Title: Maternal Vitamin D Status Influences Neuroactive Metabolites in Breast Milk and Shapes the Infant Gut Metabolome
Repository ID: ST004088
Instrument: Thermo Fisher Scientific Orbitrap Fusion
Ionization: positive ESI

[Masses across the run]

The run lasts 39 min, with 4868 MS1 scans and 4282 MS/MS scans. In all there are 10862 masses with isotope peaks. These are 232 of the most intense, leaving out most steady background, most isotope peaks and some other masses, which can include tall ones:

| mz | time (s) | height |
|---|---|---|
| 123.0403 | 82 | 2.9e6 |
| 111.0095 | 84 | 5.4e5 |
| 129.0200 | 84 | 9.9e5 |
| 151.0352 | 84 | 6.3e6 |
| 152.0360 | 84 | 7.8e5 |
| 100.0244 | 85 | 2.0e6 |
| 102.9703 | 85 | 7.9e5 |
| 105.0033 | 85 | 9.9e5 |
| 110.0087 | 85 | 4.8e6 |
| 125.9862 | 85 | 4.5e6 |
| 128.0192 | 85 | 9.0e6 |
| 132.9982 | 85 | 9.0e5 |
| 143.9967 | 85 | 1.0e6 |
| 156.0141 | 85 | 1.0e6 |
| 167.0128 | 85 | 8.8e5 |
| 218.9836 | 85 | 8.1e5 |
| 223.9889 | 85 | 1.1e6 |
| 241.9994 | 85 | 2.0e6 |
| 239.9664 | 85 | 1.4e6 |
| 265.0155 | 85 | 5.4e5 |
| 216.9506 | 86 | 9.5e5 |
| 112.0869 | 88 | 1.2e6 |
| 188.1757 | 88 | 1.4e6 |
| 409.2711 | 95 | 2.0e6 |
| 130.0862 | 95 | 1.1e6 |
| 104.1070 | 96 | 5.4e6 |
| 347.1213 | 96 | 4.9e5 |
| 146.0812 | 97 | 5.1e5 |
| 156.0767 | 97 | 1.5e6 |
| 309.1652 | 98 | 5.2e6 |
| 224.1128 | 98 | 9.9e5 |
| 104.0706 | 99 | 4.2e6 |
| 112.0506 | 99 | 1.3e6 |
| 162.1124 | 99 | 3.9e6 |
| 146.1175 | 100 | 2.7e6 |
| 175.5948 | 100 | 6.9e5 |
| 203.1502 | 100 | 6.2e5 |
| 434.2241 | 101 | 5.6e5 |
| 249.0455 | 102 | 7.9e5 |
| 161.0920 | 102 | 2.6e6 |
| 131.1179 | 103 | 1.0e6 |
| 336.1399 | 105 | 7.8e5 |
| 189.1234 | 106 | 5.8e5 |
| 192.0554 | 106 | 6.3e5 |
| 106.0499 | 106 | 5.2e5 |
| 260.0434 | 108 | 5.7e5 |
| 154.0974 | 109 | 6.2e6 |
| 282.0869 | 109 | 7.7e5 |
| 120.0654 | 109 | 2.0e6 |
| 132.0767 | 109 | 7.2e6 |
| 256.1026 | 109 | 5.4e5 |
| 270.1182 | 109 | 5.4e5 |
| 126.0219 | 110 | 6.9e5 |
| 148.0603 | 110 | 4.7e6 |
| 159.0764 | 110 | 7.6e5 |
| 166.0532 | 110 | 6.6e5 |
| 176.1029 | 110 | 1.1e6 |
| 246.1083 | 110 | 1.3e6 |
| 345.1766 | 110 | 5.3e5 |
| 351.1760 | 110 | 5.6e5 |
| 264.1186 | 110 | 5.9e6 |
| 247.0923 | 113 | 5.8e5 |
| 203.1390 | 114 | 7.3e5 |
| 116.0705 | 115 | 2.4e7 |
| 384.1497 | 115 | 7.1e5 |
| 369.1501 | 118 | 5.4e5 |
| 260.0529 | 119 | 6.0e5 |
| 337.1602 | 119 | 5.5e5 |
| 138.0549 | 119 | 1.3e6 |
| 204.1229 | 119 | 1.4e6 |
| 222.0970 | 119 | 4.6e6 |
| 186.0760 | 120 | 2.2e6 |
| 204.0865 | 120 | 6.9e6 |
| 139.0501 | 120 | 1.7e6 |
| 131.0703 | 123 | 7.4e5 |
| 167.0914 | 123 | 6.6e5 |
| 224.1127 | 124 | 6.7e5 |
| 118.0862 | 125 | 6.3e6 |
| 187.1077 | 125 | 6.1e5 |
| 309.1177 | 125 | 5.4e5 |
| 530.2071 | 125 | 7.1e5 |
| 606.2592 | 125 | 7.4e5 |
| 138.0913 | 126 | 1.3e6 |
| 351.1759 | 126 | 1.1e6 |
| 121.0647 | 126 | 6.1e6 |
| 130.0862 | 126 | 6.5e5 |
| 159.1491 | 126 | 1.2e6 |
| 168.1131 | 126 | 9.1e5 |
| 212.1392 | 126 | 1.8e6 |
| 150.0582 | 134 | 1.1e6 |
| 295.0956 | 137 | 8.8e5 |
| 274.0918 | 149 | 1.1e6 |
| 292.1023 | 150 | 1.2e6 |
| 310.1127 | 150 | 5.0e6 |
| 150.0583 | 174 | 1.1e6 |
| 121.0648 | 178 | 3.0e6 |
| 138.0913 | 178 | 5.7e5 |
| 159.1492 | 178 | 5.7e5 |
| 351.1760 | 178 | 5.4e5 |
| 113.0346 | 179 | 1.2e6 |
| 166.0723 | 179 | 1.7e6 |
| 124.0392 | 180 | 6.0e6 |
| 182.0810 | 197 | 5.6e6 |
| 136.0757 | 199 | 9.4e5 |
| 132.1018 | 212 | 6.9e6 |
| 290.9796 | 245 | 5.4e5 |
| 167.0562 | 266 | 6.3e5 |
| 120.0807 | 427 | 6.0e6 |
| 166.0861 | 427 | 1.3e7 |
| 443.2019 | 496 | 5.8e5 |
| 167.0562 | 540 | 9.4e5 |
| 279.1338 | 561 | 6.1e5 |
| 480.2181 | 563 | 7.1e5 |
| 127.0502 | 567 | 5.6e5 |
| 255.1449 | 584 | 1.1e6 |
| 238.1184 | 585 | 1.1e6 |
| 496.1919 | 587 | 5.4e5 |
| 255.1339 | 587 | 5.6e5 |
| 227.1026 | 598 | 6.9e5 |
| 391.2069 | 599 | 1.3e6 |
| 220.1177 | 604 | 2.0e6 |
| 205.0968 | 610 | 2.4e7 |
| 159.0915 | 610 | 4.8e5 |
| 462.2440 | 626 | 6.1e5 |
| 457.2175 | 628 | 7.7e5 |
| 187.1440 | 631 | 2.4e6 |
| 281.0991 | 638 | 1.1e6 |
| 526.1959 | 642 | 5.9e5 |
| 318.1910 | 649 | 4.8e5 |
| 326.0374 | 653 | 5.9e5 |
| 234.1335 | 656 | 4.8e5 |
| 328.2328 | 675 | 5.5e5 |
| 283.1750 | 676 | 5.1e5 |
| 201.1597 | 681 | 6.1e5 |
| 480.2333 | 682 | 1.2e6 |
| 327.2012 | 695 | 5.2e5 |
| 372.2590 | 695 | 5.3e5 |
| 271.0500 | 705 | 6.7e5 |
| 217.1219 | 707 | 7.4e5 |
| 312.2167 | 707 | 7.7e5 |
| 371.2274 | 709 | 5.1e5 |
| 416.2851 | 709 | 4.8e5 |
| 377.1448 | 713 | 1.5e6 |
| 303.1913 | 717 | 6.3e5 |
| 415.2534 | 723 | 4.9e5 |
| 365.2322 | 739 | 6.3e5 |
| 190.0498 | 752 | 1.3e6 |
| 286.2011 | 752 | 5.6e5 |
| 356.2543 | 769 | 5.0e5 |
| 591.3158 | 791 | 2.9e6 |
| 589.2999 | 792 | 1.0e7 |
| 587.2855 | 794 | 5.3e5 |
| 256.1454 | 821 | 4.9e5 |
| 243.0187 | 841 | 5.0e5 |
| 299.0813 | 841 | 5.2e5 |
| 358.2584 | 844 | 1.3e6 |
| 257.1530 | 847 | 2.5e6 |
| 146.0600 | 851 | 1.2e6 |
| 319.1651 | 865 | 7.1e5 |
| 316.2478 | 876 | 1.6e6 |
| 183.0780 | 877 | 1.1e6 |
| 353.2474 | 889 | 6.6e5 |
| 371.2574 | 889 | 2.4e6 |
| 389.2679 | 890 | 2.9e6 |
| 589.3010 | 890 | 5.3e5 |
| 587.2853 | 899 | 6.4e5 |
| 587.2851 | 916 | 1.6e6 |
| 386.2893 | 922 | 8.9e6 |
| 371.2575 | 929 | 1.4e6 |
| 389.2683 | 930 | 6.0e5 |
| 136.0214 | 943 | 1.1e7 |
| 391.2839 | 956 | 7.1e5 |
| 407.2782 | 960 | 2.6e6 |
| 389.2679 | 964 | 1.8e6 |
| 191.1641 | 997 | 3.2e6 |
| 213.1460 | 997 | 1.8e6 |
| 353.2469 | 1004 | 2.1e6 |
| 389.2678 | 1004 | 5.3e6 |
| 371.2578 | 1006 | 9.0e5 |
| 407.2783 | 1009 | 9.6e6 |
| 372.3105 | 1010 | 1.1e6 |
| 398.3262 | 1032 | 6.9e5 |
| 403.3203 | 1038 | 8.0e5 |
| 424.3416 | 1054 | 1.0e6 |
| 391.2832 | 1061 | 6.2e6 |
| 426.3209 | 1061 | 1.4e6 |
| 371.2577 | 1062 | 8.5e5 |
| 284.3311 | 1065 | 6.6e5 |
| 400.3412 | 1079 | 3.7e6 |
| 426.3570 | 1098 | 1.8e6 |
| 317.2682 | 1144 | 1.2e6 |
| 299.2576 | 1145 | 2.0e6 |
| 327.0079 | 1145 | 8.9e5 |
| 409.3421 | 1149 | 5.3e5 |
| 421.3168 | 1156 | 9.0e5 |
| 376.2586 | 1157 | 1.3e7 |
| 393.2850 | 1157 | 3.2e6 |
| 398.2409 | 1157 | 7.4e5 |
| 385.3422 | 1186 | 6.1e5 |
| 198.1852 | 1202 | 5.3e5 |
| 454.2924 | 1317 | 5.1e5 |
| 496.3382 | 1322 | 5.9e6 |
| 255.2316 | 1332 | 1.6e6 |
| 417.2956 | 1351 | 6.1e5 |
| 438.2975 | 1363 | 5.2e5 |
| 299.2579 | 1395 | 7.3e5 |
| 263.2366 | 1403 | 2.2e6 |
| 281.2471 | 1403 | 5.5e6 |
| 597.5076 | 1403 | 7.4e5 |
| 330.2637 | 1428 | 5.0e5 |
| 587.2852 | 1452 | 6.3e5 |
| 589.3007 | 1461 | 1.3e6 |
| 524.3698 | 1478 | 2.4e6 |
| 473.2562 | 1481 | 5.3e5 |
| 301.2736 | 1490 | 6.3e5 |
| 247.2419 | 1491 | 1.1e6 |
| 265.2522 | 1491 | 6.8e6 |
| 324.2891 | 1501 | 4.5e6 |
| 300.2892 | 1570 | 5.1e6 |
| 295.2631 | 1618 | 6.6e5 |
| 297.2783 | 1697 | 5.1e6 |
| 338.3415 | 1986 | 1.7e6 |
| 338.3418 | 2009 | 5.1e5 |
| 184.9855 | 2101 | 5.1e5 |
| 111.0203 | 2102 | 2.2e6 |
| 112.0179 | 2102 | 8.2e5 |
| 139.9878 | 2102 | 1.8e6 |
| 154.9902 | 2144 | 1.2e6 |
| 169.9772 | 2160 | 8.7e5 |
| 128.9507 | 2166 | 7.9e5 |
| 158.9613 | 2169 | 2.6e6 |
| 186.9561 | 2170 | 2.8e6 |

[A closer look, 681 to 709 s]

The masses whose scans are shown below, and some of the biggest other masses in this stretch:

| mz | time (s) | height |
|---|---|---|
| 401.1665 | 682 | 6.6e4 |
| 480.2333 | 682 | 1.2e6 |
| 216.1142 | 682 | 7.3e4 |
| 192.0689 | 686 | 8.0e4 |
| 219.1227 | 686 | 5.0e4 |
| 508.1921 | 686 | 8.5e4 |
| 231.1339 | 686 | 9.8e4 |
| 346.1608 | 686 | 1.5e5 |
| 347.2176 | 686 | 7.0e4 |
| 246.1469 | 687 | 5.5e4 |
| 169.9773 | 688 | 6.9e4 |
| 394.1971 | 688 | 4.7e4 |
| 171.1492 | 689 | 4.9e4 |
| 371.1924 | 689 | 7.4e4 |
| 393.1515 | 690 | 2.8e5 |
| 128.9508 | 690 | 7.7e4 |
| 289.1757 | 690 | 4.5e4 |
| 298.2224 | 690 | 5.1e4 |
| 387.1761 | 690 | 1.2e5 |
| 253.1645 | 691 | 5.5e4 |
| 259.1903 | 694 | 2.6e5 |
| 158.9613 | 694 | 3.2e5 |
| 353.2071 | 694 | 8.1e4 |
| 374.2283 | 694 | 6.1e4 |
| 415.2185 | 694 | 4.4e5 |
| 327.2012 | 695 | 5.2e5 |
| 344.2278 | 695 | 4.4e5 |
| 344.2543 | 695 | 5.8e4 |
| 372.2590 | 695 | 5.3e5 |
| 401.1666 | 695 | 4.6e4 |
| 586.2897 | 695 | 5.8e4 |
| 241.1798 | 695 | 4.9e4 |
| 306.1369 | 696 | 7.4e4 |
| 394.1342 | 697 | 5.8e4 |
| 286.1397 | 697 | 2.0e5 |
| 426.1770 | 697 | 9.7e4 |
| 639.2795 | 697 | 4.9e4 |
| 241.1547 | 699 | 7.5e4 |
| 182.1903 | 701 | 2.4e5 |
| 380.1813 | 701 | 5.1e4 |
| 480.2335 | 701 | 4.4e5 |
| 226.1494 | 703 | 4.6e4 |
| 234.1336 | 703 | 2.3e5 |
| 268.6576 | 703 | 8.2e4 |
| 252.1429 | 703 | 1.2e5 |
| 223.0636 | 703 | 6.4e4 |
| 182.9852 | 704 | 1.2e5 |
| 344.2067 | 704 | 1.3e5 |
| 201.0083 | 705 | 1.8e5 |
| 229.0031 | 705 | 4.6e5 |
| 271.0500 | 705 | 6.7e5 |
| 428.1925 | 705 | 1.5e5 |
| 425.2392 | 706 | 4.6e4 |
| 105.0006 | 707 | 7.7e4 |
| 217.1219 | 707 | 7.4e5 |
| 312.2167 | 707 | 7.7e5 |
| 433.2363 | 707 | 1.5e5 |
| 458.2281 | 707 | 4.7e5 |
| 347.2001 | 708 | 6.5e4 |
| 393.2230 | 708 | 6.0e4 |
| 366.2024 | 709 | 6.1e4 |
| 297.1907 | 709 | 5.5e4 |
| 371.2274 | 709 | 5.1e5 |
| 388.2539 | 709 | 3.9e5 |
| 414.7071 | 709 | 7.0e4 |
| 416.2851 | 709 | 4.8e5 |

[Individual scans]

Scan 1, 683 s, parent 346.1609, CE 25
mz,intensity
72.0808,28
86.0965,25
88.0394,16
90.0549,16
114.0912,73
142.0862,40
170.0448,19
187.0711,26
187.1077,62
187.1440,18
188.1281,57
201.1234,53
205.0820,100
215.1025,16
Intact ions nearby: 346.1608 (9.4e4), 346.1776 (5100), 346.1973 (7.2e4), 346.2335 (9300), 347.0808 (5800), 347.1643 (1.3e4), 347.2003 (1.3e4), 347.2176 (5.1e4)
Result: Best ion formula, uncertain: C14H24N3O7+.
Peak formulas, by exact mass: m/z 215.1025 C9H15N2O4+; m/z 205.0820 C7H13N2O5+; m/z 201.1234 C9H17N2O3+; m/z 188.1281 C9H18NO3+; m/z 187.1440 C9H19N2O2+; m/z 187.1077 C8H15N2O3+; m/z 187.0711 C7H11N2O4+; m/z 170.0448 C7H8NO4+; m/z 142.0862 C7H12NO2+; m/z 114.0912 C6H12NO+; m/z 90.0549 C3H8NO2+; m/z 88.0394 C3H6NO2+; m/z 86.0965 C5H12N+; m/z 72.0808 C4H10N+
Chance of each structure for C14H23N3O7 [M+H]+: CC(=O)NC(C(=O)NC(C)C(=O)NC(CC(=O)O)C(=O)O)C(C)C (15%); CCC(C)C(NC=O)C(=O)NC(CC(=O)O)C(=O)NC(C)C(=O)O (in silico) (5%); not listed (80%)

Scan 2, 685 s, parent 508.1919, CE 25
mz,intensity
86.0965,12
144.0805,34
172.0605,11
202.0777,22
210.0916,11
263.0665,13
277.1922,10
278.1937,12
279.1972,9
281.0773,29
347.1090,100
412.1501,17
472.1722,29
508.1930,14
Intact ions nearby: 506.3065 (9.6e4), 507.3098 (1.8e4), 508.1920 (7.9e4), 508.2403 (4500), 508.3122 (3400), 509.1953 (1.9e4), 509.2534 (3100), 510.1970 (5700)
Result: Losses from the precursor: 2 H2O to 472.1722. Small ions: 172.0605 C7H10NO4+, 144.0805 C10H10N+, 86.0965 C5H12N+.

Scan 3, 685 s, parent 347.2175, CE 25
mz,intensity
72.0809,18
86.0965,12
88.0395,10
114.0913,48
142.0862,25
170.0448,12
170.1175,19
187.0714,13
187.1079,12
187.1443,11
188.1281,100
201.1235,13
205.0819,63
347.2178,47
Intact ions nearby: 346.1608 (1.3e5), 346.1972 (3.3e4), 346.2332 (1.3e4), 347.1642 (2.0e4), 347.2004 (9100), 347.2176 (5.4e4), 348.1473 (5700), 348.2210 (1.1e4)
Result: Best ion formula, uncertain: C16H31N2O6+.
Peak formulas, by exact mass: m/z 347.2178 C16H31N2O6+ (precursor); m/z 205.0819 C7H13N2O5+; m/z 201.1235 C9H17N2O3+; m/z 188.1281 C9H18NO3+; m/z 187.1443 C9H19N2O2+; m/z 187.1079 C8H15N2O3+; m/z 187.0714 C7H11N2O4+; m/z 170.1175 C9H16NO2+; m/z 170.0448 C7H8NO4+; m/z 142.0862 C7H12NO2+; m/z 114.0913 C6H12NO+; m/z 88.0395 C3H6NO2+; m/z 86.0965 C5H12N+; m/z 72.0809 C4H10N+

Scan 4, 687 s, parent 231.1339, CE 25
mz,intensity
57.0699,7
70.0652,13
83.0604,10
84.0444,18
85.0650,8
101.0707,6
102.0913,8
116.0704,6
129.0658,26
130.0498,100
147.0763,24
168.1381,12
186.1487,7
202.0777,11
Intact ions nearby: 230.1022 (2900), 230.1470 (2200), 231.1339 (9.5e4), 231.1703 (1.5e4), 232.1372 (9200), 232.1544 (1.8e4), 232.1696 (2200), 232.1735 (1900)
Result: Ion C10H19N2O4+, likely [M+H]+ of C10H18N2O4; structure open. Class: Carboxylic acids and derivatives.
Peak formulas, by exact mass: m/z 147.0763 C5H11N2O3+ (loss of C5H8O); m/z 130.0498 C5H8NO3+; m/z 129.0658 C5H9N2O2+; m/z 116.0704 C5H10NO2+; m/z 102.0913 C5H12NO+; m/z 101.0707 C4H9N2O+; m/z 85.0650 C5H9O+; m/z 84.0444 C4H6NO+; m/z 83.0604 C4H7N2+; m/z 70.0652 C4H8N+; m/z 57.0699 C4H9+
Chance of each structure for C10H18N2O4 [M+H]+: valerylglutamine, CCCCC(=O)NC(CCC(N)=O)C(=O)O (29%); isovalerylglutamine, CC(C)CC(=O)NC(CCC(N)=O)C(=O)O (10%); not listed (61%)

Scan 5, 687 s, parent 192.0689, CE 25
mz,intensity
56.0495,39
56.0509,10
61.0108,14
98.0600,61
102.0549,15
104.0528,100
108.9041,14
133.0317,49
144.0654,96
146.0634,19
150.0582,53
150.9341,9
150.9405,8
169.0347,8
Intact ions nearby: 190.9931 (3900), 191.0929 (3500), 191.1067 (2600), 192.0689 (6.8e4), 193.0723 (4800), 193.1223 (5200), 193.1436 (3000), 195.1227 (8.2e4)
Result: [M+H]+ of N-acetyl-dl-methionine (C7H13NO3S); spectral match. CSCCC(NC(C)=O)C(=O)O Could also be CCCC(=O)NC(CS)C(=O)O.
Peak formulas, by exact mass: m/z 150.0582 C5H12NO2S+ (loss of C2H2O); m/z 146.0634 C6H12NOS+ (loss of CH2O2); m/z 144.0654 C6H10NO3+ (loss of CH4S); m/z 133.0317 C5H9O2S+ (loss of C2H5NO); m/z 104.0528 C4H10NS+ (loss of C3H4O3); m/z 102.0549 C4H8NO2+ (loss of C3H6OS); m/z 98.0600 C5H8NO+ (loss of C2H6O2S); m/z 61.0108 C2H5S+; m/z 56.0495 C3H6N+

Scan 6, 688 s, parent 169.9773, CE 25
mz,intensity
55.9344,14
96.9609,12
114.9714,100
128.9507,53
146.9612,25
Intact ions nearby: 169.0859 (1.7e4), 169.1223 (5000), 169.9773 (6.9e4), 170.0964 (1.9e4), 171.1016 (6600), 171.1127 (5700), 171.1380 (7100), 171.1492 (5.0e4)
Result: Likely inorganic or metal-containing ion.

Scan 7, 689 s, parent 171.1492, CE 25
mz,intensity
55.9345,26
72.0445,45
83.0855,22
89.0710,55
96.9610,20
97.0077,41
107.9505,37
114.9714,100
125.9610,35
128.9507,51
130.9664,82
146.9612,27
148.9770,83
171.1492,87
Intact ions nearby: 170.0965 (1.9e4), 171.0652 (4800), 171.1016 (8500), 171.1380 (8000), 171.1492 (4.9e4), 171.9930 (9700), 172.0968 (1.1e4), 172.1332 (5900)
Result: Best ion formula, uncertain: C9H19N2O+. Some main peaks are unassigned, so the spectrum may be mixed.

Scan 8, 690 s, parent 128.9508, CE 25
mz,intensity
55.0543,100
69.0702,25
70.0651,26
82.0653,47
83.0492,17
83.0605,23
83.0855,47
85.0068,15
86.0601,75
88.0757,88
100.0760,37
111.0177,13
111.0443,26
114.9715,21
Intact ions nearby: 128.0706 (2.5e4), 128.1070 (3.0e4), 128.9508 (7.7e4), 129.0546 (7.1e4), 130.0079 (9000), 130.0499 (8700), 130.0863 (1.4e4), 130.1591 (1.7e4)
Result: Unassigned. The spectrum may be mixed.

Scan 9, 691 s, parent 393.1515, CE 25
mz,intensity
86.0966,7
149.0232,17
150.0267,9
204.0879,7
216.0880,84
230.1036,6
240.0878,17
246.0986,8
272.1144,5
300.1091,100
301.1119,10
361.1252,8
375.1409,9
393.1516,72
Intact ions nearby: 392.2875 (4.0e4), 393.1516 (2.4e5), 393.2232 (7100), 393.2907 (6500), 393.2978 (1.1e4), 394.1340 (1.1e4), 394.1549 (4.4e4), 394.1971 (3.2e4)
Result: Tentatively COC(=O)NC(C(=O)OC)C(O)Cc1c(C)nc2n(C)c3nc[nH]c3c(=O)n12 (C16H20N6O6, [M+H]+).
Peak formulas, by exact mass: m/z 393.1516 C16H21N6O6+ (precursor); m/z 375.1409 C16H19N6O5+ (loss of H2O); m/z 361.1252 C15H17N6O5+ (loss of CH4O); m/z 300.1091 C14H14N5O3+ (loss of C2H7NO3); m/z 272.1144 C13H14N5O2+; m/z 246.0986 C11H12N5O2+; m/z 240.0878 C12H10N5O+; m/z 230.1036 C11H12N5O+; m/z 216.0880 C10H10N5O+; m/z 204.0879 C9H10N5O+; m/z 149.0232 C8H5O3+; m/z 86.0966 C5H12N+
Chance of each structure for C16H20N6O6 [M+H]+: COC(=O)NC(C(=O)OC)C(O)Cc1c(C)nc2n(C)c3nc[nH]c3c(=O)n12 (65%); COC(=O)NC(CC(O)c1c(C)nc2n(C)c3nc[nH]c3c(=O)n12)C(=O)OC (in silico) (3%); not listed (32%)

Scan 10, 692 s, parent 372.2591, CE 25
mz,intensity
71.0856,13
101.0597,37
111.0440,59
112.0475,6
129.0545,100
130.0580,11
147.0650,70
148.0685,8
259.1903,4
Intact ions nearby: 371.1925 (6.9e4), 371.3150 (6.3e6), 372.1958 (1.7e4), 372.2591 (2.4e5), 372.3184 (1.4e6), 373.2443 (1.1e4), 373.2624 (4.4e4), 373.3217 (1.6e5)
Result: Small ions: 147.0650 C6H11O4+, 129.0545 C6H9O3+, 111.0440 C6H7O2+, 101.0597 C5H9O2+, 71.0856 C5H11+. The spectrum may be mixed.

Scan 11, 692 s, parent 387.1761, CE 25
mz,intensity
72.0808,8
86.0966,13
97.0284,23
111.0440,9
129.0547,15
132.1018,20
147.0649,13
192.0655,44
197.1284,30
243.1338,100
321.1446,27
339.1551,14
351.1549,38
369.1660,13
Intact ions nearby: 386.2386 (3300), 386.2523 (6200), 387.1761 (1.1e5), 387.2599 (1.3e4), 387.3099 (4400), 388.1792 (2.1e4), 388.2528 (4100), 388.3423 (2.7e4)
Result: Best ion formula, uncertain: C17H27N2O8+.
Peak formulas, by exact mass: m/z 369.1660 C17H25N2O7+ (loss of H2O); m/z 351.1549 C17H23N2O6+ (loss of 2 H2O); m/z 339.1551 C16H23N2O6+ (loss of CH4O2); m/z 321.1446 C16H21N2O5+; m/z 243.1338 C11H19N2O4+; m/z 197.1284 C10H17N2O2+; m/z 192.0655 C10H10NO3+; m/z 147.0649 C6H11O4+; m/z 132.1018 C6H14NO2+; m/z 129.0547 C6H9O3+; m/z 111.0440 C6H7O2+; m/z 97.0284 C5H5O2+; m/z 86.0966 C5H12N+; m/z 72.0808 C4H10N+

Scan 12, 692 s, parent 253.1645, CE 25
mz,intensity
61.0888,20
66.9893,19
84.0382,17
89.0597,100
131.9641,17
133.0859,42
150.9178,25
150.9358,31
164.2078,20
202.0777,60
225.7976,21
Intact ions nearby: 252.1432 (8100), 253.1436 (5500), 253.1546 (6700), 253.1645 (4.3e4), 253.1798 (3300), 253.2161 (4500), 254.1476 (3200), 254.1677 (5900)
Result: Best ion formula, uncertain: C11H25O6+. This scan alone may not settle the call. Some main peaks are unassigned, so the spectrum may be mixed.

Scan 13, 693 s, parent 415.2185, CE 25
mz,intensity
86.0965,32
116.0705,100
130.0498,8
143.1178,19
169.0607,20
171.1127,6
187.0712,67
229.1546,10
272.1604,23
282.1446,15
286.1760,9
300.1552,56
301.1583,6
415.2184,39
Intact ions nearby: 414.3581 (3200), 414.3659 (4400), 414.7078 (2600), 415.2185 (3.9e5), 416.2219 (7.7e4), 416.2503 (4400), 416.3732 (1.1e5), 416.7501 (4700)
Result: Ion C18H31N4O7+, likely [M+H]+ of C18H30N4O7; structure open.
Peak formulas, by exact mass: m/z 415.2184 C18H31N4O7+ (precursor); m/z 300.1552 C13H22N3O5+; m/z 286.1760 C13H24N3O4+; m/z 282.1446 C13H20N3O4+; m/z 272.1604 C12H22N3O4+; m/z 229.1546 C11H21N2O3+; m/z 187.0712 C7H11N2O4+; m/z 171.1127 C8H15N2O2+; m/z 169.0607 C7H9N2O3+; m/z 143.1178 C7H15N2O+; m/z 130.0498 C5H8NO3+; m/z 116.0705 C5H10NO2+; m/z 86.0965 C5H12N+

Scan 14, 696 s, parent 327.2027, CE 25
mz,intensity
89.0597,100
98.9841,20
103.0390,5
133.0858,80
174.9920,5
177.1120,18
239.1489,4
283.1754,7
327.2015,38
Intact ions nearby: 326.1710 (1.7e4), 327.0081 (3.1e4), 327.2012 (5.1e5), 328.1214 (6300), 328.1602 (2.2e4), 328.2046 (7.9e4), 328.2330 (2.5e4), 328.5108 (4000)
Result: Ion formula C14H31O8+; adduct and structure open.
Peak formulas, by exact mass: m/z 327.2015 C14H31O8+ (precursor); m/z 283.1754 C12H27O7+ (loss of C2H4O); m/z 239.1489 C10H23O6+ (loss of C4H8O2); m/z 177.1120 C8H17O4+; m/z 133.0858 C6H13O3+; m/z 103.0390 C4H7O3+; m/z 89.0597 C4H9O2+

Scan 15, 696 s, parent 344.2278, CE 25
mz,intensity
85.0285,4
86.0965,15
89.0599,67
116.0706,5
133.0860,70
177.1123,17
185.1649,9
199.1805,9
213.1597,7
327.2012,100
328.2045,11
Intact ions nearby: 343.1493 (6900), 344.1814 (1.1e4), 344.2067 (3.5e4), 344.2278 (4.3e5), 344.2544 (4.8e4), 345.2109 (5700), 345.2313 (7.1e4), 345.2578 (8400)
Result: [M+NH4]+ of C14H30O8: heptaethylene glycol, OCCOCCOCCOCCOCCOCCOCCO. Class: Organooxygen compounds.
Peak formulas, by exact mass: m/z 327.2012 C14H31O8+ (loss of NH3); m/z 177.1123 C8H17O4+ (*CCOCCOCCOCCO); m/z 133.0860 C6H13O3+ (*CCOCCOCCO); m/z 89.0599 C4H9O2+ (*CCOCCO); m/z 85.0285 C4H5O2+
Chance of each structure for C14H30O8 [M+NH4]+: heptaethylene glycol, OCCOCCOCCOCCOCCOCCOCCO (92%); not listed (8%)

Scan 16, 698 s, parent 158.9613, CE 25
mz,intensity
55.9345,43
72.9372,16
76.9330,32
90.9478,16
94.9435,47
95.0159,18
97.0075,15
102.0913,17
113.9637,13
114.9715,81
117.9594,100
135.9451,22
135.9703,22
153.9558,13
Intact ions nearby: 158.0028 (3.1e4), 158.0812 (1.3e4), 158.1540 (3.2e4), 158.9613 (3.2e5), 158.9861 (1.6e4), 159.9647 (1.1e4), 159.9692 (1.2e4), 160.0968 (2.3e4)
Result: Likely salt cluster ion.

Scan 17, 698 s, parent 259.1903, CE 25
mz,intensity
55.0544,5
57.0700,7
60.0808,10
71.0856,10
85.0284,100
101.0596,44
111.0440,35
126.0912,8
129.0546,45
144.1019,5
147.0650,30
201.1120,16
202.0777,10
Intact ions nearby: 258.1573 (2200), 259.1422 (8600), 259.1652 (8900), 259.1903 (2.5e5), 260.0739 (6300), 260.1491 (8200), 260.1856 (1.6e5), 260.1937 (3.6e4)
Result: [M+H]+ of C14H26O4; a weak lead is dibutyladipate, CCCCOC(=O)CCCCC(=O)OCCCC or something close to it. This scan alone may not settle the call.
Peak formulas, by exact mass: m/z 201.1120 C10H17O4+ (loss of C4H10); m/z 147.0650 C6H11O4+; m/z 129.0546 C6H9O3+; m/z 111.0440 C6H7O2+; m/z 101.0596 C5H9O2+; m/z 85.0284 C4H5O2+; m/z 71.0856 C5H11+; m/z 57.0700 C4H9+; m/z 55.0544 C4H7+
Chance of each structure for C14H26O4 [M+H]+: dibutyladipate, CCCCOC(=O)CCCCC(=O)OCCCC (20%); Diisobutyl adipate, CC(C)COC(=O)CCCCC(=O)OCC(C)C (11%); 6-octoxy-6-oxohexanoic acid, CCCCCCCCOC(=O)CCCCC(=O)O (5%); not listed (64%)

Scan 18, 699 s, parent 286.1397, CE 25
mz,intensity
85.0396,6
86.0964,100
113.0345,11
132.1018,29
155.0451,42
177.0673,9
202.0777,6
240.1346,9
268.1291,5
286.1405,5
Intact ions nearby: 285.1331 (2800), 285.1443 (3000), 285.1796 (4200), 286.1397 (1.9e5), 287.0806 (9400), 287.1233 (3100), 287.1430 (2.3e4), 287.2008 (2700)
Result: Ion C12H20N3O5+, likely [M+H]+ of C12H19N3O5; structure open. Class: Carboxylic acids and derivatives.
Peak formulas, by exact mass: m/z 286.1405 C12H20N3O5+ (precursor); m/z 268.1291 C12H18N3O4+ (loss of H2O); m/z 240.1346 C11H18N3O3+ (loss of CH2O2); m/z 155.0451 C6H7N2O3+; m/z 132.1018 C6H14NO2+; m/z 113.0345 C4H5N2O2+; m/z 86.0964 C5H12N+; m/z 85.0396 C3H5N2O+
Chance of each structure for C12H19N3O5 [M+H]+: CC(C)CC(NC(=O)CCC1NC(=O)NC1=O)C(=O)O (26%); not listed (74%)

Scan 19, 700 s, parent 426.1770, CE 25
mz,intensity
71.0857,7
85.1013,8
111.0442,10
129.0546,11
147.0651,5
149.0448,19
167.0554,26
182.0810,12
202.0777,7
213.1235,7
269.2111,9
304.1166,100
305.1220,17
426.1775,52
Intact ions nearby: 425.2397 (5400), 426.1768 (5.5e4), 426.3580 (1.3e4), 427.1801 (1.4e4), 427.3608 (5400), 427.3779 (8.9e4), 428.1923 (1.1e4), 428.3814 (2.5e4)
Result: Candidate ion formulas, none certain: C21H32NO4S2+ 0.09. Small ions: 149.0448 C5H9O5+, 147.0651 C6H11O4+, 129.0546 C6H9O3+, 111.0442 C6H7O2+, 85.1013 C6H13+, 71.0857 C5H11+.

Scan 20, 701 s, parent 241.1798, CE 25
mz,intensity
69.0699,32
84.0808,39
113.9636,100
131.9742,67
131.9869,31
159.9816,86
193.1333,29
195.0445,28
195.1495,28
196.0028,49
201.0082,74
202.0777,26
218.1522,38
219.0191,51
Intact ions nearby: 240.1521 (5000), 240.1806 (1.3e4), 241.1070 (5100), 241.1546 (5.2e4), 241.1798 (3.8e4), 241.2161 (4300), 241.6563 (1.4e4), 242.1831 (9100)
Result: Small ions: 69.0699 C5H9+. The spectrum may be mixed.

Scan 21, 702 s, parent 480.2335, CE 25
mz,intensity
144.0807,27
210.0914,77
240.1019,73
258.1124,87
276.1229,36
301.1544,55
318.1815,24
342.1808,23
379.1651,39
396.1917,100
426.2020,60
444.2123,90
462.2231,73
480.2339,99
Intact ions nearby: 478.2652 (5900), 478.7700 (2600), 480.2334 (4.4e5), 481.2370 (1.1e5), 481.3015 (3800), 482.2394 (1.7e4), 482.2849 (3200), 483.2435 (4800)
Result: Ion C23H34N3O8+, likely [M+H]+ of C23H33N3O8; structure open.
Peak formulas, by exact mass: m/z 480.2339 C23H34N3O8+ (precursor); m/z 462.2231 C23H32N3O7+ (loss of H2O); m/z 444.2123 C23H30N3O6+ (loss of 2 H2O); m/z 426.2020 C23H28N3O5+ (loss of 3 H2O); m/z 396.1917 C22H26N3O4+; m/z 379.1651 C22H23N2O4+; m/z 342.1808 C19H24N3O3+; m/z 318.1815 C17H24N3O3+; m/z 301.1544 C17H21N2O3+; m/z 276.1229 C15H18NO4+; m/z 258.1124 C15H16NO3+; m/z 240.1019 C15H14NO2+; m/z 210.0914 C14H12NO+; m/z 144.0807 C10H10N+

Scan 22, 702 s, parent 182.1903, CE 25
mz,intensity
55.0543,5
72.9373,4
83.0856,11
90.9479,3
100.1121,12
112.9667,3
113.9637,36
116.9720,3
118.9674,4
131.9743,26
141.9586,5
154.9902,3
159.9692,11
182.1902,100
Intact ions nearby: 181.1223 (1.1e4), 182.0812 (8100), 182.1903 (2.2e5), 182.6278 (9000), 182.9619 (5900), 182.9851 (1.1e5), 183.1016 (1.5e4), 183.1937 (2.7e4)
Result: Ion formula C12H24N+; adduct and structure open.

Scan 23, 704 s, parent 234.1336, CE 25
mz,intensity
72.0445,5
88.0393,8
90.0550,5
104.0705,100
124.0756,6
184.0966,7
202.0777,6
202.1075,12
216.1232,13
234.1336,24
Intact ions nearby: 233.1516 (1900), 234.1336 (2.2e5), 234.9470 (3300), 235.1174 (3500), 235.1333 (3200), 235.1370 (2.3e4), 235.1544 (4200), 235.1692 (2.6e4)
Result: Tentatively Methyl pantothenate, COC(=O)CCNC(=O)C(O)C(C)(C)CO (C10H19NO5, [M+H]+). Class: Carboxylic acids and derivatives.
Peak formulas, by exact mass: m/z 234.1336 C10H20NO5+ (precursor); m/z 216.1232 C10H18NO4+ (loss of H2O); m/z 202.1075 C9H16NO4+ (loss of CH4O); m/z 184.0966 C9H14NO3+; m/z 124.0756 C7H10NO+; m/z 104.0705 C4H10NO2+; m/z 90.0550 C3H8NO2+; m/z 88.0393 C3H6NO2+; m/z 72.0445 C3H6NO+
Chance of each structure for C10H19NO5 [M+H]+: Methyl pantothenate, COC(=O)CCNC(=O)C(O)C(C)(C)CO (64%); not listed (36%)

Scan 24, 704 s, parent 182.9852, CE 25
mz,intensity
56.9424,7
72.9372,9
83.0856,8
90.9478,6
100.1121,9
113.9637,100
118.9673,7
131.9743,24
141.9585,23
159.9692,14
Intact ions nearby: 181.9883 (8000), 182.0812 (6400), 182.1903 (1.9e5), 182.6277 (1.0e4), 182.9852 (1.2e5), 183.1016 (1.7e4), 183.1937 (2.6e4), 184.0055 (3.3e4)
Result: Likely inorganic or metal-containing ion. The spectrum may be mixed.

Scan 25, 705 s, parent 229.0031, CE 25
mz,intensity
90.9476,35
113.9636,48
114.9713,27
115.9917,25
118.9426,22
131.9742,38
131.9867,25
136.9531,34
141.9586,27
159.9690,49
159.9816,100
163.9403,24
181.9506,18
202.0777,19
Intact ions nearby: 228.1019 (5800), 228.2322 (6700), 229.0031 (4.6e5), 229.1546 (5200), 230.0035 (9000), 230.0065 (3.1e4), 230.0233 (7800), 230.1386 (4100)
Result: Likely inorganic or metal-containing ion.

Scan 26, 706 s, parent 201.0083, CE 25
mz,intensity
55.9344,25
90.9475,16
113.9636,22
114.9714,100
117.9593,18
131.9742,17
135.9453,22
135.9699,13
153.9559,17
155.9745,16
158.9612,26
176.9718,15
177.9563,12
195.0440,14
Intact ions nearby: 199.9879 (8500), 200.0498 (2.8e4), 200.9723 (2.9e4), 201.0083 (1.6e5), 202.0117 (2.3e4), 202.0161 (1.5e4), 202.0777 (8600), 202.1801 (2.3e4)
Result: Likely inorganic or metal-containing ion.

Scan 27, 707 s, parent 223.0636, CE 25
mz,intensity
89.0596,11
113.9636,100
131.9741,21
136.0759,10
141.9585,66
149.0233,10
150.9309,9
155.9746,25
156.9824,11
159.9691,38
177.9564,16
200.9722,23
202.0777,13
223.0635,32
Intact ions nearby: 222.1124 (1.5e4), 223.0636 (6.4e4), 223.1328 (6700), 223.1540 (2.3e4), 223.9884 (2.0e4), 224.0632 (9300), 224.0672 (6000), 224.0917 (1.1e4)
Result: Small ions: 136.0759 C8H10NO+, 89.0596 C4H9O2+.

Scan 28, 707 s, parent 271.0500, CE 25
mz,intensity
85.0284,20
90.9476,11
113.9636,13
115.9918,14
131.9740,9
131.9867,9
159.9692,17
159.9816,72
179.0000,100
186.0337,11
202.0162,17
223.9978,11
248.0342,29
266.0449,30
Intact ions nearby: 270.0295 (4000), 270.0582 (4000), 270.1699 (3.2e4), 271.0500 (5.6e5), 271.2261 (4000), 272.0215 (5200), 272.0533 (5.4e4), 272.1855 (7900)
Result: Candidate ion formulas, none certain: C9H11N4O4S+ 0.14. Small ions: 85.0284 C4H5O2+.

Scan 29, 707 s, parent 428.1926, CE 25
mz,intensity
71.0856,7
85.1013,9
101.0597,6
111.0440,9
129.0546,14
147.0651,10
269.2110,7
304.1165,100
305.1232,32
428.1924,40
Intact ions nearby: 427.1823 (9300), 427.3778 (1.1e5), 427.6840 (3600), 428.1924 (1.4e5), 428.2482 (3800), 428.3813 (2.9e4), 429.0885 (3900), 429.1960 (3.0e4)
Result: Small ions: 147.0651 C6H11O4+, 129.0546 C6H9O3+, 111.0440 C6H7O2+, 101.0597 C5H9O2+, 85.1013 C6H13+, 71.0856 C5H11+.

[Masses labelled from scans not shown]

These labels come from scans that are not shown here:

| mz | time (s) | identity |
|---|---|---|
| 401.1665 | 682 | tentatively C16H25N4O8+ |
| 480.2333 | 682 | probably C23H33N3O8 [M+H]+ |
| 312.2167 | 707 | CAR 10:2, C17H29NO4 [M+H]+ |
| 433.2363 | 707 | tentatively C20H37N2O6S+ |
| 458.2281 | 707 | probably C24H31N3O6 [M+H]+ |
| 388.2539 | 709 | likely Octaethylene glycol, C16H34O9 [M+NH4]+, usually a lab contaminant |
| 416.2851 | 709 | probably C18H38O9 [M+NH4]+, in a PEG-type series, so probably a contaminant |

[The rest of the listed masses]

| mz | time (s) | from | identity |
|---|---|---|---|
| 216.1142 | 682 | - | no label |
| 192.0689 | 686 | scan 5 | putatively N-acetyl-dl-methionine or an isomer, C7H13NO3S [M+H]+ |
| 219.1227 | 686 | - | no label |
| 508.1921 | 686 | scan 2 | no label |
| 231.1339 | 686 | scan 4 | probably C10H18N2O4 [M+H]+ |
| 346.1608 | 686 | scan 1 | tentatively C14H24N3O7+ |
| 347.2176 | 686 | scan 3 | tentatively C16H31N2O6+ |
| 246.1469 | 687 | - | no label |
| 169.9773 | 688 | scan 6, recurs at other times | probably an inorganic or metal-containing ion (perhaps background, or a peak's tail) |
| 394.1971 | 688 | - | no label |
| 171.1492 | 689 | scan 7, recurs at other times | tentatively C9H19N2O+ (the spectrum may be mixed) (perhaps background, or a peak's tail) |
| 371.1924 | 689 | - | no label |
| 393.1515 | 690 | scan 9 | tentatively COC(=O)NC(C(=O)OC)C(O)Cc1c(C)nc2n(C)c3nc[nH]c3c(=O)n12, C16H20N6O6 [M+H]+ |
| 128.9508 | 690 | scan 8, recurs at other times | no label (perhaps background, or a peak's tail) |
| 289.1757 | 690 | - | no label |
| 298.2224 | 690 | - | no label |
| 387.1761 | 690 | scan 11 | tentatively C17H27N2O8+ |
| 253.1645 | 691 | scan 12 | tentatively C11H25O6+ (the spectrum may be mixed) |
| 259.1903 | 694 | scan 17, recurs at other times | tentatively dibutyladipate or an isomer, C14H26O4 [M+H]+, usually a lab contaminant (perhaps background, or a peak's tail) |
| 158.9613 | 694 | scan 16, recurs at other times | probably a salt cluster ion (perhaps background, or a peak's tail) |
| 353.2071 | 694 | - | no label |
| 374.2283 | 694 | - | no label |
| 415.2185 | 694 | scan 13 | probably C18H30N4O7 [M+H]+ |
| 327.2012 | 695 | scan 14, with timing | probably [M+H]+ of the molecule that gives 344.2278 (heptaethylene glycol), usually a lab contaminant |
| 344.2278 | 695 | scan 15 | heptaethylene glycol, C14H30O8 [M+NH4]+, usually a lab contaminant |
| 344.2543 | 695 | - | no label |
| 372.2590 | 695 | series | likely an ethoxylated polymer, in a series with steps of C2H4O |
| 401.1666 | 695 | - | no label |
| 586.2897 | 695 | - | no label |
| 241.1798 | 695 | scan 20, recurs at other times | no label (perhaps background, or a peak's tail) |
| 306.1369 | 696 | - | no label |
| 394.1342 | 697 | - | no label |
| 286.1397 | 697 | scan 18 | probably C12H19N3O5 [M+H]+ |
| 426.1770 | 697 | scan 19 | no label |
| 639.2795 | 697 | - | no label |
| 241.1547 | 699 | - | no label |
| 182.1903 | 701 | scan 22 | probably C12H24N+ |
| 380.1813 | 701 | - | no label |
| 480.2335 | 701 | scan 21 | probably C23H33N3O8 [M+H]+ |
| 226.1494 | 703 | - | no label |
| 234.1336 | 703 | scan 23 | tentatively Methyl pantothenate, C10H19NO5 [M+H]+ |
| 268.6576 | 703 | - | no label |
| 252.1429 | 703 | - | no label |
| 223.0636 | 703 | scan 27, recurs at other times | no label (perhaps background, or a peak's tail) |
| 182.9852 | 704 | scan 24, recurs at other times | probably an inorganic or metal-containing ion (perhaps background, or a peak's tail) |
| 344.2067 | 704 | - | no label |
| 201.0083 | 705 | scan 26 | probably an inorganic or metal-containing ion |
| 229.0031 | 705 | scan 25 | probably an inorganic or metal-containing ion |
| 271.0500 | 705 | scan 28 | no label |
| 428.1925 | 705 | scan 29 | no label |
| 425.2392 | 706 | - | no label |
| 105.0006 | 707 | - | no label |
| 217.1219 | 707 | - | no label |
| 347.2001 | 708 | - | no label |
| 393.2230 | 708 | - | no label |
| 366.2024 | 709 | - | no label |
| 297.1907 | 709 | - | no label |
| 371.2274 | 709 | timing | probably [M+H]+ of the molecule that gives 388.2539 (likely Octaethylene glycol), usually a lab contaminant |
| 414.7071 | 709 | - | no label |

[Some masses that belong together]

- At 695 s, 2 masses probably come from one molecule, heptaethylene glycol (C14H30O8), usually a lab contaminant: 344.2278 [M+NH4]+ and 327.2012 [M+H]+.
- At 709 s, 2 masses probably come from one molecule, likely Octaethylene glycol (C16H34O9), usually a lab contaminant: 388.2539 [M+NH4]+ and 371.2274 [M+H]+.